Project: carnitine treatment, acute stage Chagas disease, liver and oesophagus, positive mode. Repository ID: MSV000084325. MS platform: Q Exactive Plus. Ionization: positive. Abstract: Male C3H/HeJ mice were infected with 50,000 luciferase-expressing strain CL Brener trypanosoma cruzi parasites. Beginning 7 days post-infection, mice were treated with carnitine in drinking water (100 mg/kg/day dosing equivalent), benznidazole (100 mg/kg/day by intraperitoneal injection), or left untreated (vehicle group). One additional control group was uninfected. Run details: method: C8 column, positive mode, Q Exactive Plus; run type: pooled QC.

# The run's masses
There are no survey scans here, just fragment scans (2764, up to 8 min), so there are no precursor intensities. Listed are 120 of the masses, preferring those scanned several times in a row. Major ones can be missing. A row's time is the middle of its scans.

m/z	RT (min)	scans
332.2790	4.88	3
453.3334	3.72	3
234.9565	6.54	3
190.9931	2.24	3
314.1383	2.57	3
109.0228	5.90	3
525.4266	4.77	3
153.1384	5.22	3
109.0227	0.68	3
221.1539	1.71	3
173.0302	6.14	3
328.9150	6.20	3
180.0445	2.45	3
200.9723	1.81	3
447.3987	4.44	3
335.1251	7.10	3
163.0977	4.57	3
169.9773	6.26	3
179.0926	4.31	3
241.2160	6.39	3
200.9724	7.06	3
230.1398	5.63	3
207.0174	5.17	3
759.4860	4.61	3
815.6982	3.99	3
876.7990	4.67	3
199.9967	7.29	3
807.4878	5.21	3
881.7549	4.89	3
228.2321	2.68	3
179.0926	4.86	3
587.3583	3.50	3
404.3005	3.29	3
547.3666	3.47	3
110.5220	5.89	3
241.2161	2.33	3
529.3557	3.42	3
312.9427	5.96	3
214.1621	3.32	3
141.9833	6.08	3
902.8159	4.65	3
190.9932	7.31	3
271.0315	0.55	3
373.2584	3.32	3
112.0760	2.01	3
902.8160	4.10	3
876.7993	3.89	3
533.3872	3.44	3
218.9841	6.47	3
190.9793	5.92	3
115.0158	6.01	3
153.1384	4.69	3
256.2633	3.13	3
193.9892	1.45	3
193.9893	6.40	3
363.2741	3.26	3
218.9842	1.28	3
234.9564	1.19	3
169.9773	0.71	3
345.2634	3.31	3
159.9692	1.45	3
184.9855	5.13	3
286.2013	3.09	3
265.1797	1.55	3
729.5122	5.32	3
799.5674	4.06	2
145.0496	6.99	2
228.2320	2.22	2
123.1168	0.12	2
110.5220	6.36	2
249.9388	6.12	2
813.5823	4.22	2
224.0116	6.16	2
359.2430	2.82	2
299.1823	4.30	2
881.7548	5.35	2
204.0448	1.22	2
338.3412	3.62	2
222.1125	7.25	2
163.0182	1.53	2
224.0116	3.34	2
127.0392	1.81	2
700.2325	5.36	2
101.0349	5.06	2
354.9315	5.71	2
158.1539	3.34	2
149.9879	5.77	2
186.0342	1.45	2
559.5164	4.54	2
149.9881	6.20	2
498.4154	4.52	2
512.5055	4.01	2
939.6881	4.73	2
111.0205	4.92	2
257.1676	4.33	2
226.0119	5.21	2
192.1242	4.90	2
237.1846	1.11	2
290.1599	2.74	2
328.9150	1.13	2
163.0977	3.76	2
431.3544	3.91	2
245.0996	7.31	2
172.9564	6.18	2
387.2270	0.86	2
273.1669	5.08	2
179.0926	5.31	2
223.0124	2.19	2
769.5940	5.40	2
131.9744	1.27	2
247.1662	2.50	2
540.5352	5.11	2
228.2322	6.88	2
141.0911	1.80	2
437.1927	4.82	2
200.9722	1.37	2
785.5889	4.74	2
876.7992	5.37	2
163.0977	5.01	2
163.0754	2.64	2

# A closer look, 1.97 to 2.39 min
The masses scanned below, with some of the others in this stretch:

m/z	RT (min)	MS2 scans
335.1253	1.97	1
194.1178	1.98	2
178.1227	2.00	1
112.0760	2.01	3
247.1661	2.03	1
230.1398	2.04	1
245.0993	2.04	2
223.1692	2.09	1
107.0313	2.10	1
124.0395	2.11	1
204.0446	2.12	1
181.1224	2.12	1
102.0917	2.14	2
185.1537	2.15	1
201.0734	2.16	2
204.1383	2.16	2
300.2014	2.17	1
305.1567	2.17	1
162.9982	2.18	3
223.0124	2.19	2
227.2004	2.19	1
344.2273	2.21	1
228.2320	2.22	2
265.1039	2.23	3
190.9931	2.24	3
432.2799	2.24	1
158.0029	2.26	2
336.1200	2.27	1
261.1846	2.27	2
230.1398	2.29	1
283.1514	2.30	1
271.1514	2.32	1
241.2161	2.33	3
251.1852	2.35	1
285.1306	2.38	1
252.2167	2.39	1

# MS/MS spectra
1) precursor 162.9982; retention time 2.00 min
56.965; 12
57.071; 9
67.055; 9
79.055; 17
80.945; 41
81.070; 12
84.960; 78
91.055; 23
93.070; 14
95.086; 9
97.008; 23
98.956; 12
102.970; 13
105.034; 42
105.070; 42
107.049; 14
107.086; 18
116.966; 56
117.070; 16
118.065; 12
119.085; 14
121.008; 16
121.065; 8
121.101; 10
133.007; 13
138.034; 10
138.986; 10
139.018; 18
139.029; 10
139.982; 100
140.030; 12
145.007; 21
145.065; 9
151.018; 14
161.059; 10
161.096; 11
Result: Reads as inorganic or metal-containing ion. This scan alone may not settle the call.

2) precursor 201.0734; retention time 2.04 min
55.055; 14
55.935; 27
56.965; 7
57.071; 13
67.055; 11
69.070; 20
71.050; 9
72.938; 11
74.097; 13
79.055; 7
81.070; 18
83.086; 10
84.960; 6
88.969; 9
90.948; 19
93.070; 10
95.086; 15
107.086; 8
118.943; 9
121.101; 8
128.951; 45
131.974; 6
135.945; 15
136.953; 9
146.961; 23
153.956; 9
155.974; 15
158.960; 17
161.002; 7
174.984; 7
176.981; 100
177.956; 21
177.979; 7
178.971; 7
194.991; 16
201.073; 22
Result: Fragments with one fitting formula: 71.050 C4H7O+, 69.070 C5H9+, 57.071 C4H9+, 55.055 C4H7+. No confident formula. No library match.

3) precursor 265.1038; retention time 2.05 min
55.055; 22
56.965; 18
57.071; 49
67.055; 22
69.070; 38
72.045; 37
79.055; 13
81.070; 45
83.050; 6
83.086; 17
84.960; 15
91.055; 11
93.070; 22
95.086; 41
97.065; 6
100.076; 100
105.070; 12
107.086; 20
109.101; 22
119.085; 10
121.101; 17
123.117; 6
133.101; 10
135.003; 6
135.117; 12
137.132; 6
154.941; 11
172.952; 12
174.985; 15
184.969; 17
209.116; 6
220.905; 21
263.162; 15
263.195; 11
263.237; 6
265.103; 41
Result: Tentative composition C12H18NaO5+. This scan alone may not settle the call.
Peak assignments:
  265.103 C12H18NaO5+ precursor
  137.132 C10H17+
  135.117 C10H15+
  133.101 C10H13+
  123.117 C9H15+
  121.101 C9H13+
  119.085 C9H11+
  109.101 C8H13+
  107.086 C8H11+
  105.070 C8H9+
  97.065 C6H9O+
  95.086 C7H11+
  93.070 C7H9+
  91.055 C7H7+
  83.086 C6H11+
  83.050 C5H7O+
  81.070 C6H9+
  79.055 C6H7+
  69.070 C5H9+
  67.055 C5H7+
  57.071 C4H9+
  55.055 C4H7+

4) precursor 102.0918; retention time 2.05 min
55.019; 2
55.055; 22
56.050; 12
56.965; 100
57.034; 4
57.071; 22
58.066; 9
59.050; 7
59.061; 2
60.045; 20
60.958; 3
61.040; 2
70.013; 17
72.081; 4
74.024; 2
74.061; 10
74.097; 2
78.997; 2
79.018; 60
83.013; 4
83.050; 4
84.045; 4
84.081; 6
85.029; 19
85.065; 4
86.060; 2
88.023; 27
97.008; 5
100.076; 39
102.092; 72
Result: Tentative composition C5H12NO+. Much of the strong signal is not assigned to this ion.

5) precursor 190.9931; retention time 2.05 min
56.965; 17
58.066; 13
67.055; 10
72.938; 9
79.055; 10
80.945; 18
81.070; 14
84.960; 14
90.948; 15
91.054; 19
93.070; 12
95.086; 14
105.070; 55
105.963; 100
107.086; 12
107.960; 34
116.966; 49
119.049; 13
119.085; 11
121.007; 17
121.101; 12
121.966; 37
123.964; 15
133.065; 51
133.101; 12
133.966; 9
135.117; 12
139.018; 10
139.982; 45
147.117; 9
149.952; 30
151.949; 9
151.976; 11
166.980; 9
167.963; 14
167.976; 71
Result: Reads as inorganic or metal-containing ion. This scan alone may not settle the call.

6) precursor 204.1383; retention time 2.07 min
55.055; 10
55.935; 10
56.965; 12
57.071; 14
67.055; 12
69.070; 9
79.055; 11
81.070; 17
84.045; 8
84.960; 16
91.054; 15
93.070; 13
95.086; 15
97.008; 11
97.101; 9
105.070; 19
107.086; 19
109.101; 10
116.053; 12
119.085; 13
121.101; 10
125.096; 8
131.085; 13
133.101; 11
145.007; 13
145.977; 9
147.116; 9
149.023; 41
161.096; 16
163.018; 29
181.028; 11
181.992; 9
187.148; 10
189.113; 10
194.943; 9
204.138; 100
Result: Tentative composition C13H18NO+.
Peak assignments:
  204.138 C13H18NO+ precursor
  161.096 C11H13O+ (loss of C2H5N)
  147.116 C11H15+ (loss of C2H3NO)
  133.101 C10H13+ (loss of C3H5NO)
  131.085 C10H11+ (loss of C3H7NO)
  125.096 C8H13O+ (loss of C5H5N)
  121.101 C9H13+ (loss of C4H5NO)
  119.085 C9H11+ (loss of C4H7NO)
  109.101 C8H13+ (loss of C5H5NO)
  107.086 C8H11+ (loss of C5H7NO)
  105.070 C8H9+ (loss of C5H9NO)
  97.101 C7H13+
  95.086 C7H11+
  93.070 C7H9+
  91.054 C7H7+
  84.045 C4H6NO+
  81.070 C6H9+
  79.055 C6H7+
  69.070 C5H9+
  67.055 C5H7+
  57.071 C4H9+
  55.055 C4H7+

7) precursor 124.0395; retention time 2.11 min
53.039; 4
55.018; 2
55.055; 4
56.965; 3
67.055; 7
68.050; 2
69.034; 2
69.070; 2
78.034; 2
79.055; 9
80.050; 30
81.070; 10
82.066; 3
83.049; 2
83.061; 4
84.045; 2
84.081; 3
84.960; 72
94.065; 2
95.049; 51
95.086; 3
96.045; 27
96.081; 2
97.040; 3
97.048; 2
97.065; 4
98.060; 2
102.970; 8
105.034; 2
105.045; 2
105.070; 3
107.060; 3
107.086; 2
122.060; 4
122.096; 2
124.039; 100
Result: Tentative composition C6H6NO2+.

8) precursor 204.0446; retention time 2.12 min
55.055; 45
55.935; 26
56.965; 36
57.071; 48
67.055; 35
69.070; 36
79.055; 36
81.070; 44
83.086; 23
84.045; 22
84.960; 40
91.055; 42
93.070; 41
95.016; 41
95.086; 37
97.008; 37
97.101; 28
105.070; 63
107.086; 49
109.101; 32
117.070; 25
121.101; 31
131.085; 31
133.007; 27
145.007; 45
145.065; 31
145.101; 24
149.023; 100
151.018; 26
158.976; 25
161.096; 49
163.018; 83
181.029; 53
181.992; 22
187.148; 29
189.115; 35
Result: Fragments with one fitting formula: 84.045 C4H6NO+, 81.070 C6H9+, 69.070 C5H9+, 67.055 C5H7+, 57.071 C4H9+, 55.055 C4H7+. No confident formula. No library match.

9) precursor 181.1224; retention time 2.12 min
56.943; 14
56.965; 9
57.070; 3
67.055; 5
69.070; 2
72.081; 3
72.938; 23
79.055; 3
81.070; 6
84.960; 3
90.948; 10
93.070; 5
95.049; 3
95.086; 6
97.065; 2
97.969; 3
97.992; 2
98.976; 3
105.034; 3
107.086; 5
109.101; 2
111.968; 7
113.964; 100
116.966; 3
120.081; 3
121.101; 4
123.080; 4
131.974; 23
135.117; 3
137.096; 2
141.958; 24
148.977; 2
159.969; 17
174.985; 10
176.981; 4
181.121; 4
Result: Tentative composition C11H17O2+. This spectrum alone may not be enough to confirm it. Much of the strong signal is not assigned to this ion.

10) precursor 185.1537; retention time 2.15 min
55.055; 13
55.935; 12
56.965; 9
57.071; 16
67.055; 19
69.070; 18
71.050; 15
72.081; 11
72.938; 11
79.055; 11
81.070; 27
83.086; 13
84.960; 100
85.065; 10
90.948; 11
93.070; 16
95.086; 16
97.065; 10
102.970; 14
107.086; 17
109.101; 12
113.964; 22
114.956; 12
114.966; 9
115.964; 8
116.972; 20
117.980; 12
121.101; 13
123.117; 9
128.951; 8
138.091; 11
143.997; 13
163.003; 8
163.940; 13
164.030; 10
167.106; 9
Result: Composition C11H21O2+; not identified further. Much of the strong signal is not assigned to this ion.

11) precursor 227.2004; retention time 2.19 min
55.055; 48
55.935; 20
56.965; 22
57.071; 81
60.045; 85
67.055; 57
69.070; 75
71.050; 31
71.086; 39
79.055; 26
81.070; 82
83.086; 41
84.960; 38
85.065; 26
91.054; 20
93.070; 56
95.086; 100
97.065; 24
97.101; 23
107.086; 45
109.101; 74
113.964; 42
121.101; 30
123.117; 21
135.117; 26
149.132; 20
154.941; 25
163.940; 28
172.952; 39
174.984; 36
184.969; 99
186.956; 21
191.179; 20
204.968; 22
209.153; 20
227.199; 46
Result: C14H27O2+; most likely C14H26O2 as [M+H]+. No structure assigned.
Peak assignments:
  227.199 C14H27O2+ precursor
  191.179 C14H23+ (loss of 2 H2O)
  149.132 C11H17+
  123.117 C9H15+
  121.101 C9H13+
  109.101 C8H13+
  107.086 C8H11+
  97.101 C7H13+
  97.065 C6H9O+
  95.086 C7H11+
  93.070 C7H9+
  91.054 C7H7+
  85.065 C5H9O+
  83.086 C6H11+
  81.070 C6H9+
  79.055 C6H7+
  71.086 C5H11+
  71.050 C4H7O+
  69.070 C5H9+
  67.055 C5H7+
  57.071 C4H9+
  55.055 C4H7+

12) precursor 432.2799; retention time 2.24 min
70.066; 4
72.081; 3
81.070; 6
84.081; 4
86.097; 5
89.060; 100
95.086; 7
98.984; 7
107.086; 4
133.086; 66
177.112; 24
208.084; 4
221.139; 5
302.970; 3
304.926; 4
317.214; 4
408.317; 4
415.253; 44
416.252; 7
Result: Likely Nonaethylene glycol, OCCOCCOCCOCCOCCOCCOCCOCCOCCO (C18H38O10, [M+NH4]+). Class: Organooxygen compounds.
Possible structures for C18H38O10 [M+NH4]+ (probability):
  0.85 Nonaethylene glycol, OCCOCCOCCOCCOCCOCCOCCOCCOCCO
  0.15 not listed
Peak assignments:
  415.253 C18H39O10+ (loss of NH3)
  221.139 C10H21O5+
  177.112 C8H17O4+
  133.086 C6H13O3+
  107.086 C8H11+
  95.086 C7H11+
  89.060 C4H9O2+
  81.070 C6H9+

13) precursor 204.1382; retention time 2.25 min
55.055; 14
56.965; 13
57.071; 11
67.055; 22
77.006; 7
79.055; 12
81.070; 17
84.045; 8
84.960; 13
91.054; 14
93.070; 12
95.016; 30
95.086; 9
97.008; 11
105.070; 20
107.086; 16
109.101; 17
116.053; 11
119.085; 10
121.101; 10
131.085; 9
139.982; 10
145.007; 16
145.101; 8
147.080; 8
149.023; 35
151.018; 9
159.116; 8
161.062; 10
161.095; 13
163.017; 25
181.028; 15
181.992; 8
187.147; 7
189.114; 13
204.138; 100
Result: Tentative composition C13H18NO+.
Peak assignments:
  204.138 C13H18NO+ precursor
  189.114 C12H15NO+•
  161.095 C11H13O+ (loss of C2H5N)
  159.116 C12H15+ (loss of CH3NO)
  147.080 C10H11O+ (loss of C3H7N)
  145.101 C11H13+ (loss of C2H5NO)
  131.085 C10H11+ (loss of C3H7NO)
  121.101 C9H13+ (loss of C4H5NO)
  119.085 C9H11+ (loss of C4H7NO)
  109.101 C8H13+ (loss of C5H5NO)
  107.086 C8H11+ (loss of C5H7NO)
  105.070 C8H9+ (loss of C5H9NO)
  95.086 C7H11+
  93.070 C7H9+
  91.054 C7H7+
  84.045 C4H6NO+
  81.070 C6H9+
  79.055 C6H7+
  67.055 C5H7+
  57.071 C4H9+
  55.055 C4H7+

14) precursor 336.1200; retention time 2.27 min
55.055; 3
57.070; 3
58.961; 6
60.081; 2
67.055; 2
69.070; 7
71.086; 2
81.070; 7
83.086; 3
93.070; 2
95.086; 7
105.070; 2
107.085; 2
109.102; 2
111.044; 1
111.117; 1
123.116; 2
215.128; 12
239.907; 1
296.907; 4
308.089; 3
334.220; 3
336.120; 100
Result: Losses from the precursor: C2H4 to 308.089. Fragments with one fitting formula: 123.116 C9H15+, 111.117 C8H15+, 111.044 C6H7O2+, 109.102 C8H13+, 107.085 C8H11+, 105.070 C8H9+, 95.086 C7H11+, 93.070 C7H9+, 83.086 C6H11+, 81.070 C6H9+, 71.086 C5H11+, 69.070 C5H9+, 67.055 C5H7+, 60.081 C3H10N+, 57.070 C4H9+, 55.055 C4H7+. Formula candidates: C18H19NNaO4+ 0.09. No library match.

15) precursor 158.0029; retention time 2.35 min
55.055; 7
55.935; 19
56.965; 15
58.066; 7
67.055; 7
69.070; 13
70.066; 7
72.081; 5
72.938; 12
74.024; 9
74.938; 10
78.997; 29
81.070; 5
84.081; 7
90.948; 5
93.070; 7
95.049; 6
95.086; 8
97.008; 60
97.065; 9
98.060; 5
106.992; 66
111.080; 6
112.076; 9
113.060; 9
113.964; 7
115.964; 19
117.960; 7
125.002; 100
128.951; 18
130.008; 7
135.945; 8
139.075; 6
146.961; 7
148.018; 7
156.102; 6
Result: No confident formula. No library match.

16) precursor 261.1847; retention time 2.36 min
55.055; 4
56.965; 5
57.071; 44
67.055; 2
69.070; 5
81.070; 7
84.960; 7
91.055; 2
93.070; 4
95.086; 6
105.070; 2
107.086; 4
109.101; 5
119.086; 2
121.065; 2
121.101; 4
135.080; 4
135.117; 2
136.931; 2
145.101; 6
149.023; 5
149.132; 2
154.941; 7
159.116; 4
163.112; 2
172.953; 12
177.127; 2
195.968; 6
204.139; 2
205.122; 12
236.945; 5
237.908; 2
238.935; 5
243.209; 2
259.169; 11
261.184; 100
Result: C17H25O2+; most likely C17H24O2 as [M+H]+. No structure assigned.
Peak assignments:
  261.184 C17H25O2+ precursor
  205.122 C13H17O2+ (loss of C4H8)
  177.127 C12H17O+ (loss of C5H8O)
  163.112 C11H15O+ (loss of C6H10O)
  159.116 C12H15+
  149.132 C11H17+
  145.101 C11H13+
  135.117 C10H15+
  135.080 C9H11O+
  121.101 C9H13+
  121.065 C8H9O+
  119.086 C9H11+
  109.101 C8H13+
  107.086 C8H11+
  105.070 C8H9+
  95.086 C7H11+
  93.070 C7H9+
  91.055 C7H7+
  81.070 C6H9+
  69.070 C5H9+
  67.055 C5H7+
  57.071 C4H9+
  55.055 C4H7+

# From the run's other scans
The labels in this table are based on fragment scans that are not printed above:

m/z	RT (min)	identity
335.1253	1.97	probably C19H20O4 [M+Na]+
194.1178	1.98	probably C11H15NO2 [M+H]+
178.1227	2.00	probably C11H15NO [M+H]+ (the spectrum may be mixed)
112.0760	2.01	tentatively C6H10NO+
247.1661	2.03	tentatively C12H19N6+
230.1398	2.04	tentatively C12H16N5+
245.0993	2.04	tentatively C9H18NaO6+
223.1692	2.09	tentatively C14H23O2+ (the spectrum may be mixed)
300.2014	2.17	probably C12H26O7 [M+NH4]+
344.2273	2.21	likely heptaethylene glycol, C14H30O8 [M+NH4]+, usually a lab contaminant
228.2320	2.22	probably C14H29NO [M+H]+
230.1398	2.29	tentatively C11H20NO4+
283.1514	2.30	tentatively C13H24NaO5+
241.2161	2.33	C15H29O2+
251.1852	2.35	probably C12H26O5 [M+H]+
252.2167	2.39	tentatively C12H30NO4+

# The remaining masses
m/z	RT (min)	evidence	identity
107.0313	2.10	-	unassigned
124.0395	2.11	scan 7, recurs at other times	tentatively C6H6NO2+ (perhaps background, or a peak's tail)
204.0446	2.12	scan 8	unassigned
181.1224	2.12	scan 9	tentatively C11H17O2+ (the spectrum may be mixed)
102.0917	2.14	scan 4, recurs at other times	tentatively C5H12NO+ (the spectrum may be mixed) (perhaps background, or a peak's tail)
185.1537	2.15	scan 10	probably C11H21O2+ (the spectrum may be mixed)
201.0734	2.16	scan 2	unassigned
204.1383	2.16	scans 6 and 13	tentatively C13H18NO+
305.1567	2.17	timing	probably [M+Na]+ of the molecule that gives 300.2014 (C12H26O7)
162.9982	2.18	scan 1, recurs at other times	probably an inorganic or metal-containing ion (perhaps background, or a peak's tail)
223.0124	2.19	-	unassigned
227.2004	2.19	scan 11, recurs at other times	probably C14H26O2 [M+H]+ (perhaps background, or a peak's tail)
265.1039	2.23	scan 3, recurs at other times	tentatively C12H18NaO5+ (perhaps background, or a peak's tail)
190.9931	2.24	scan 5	probably an inorganic or metal-containing ion
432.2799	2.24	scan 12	likely Nonaethylene glycol, C18H38O10 [M+NH4]+, usually a lab contaminant
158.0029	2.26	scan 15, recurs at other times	unassigned (perhaps background, or a peak's tail)
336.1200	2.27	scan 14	unassigned
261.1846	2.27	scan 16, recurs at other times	probably C17H24O2 [M+H]+ (perhaps background, or a peak's tail)
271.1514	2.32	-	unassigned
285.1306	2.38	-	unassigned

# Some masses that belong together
- At 2.17 min, 2 masses probably come from one molecule, C12H26O7: 300.2014 [M+NH4]+ and 305.1567 [M+Na]+.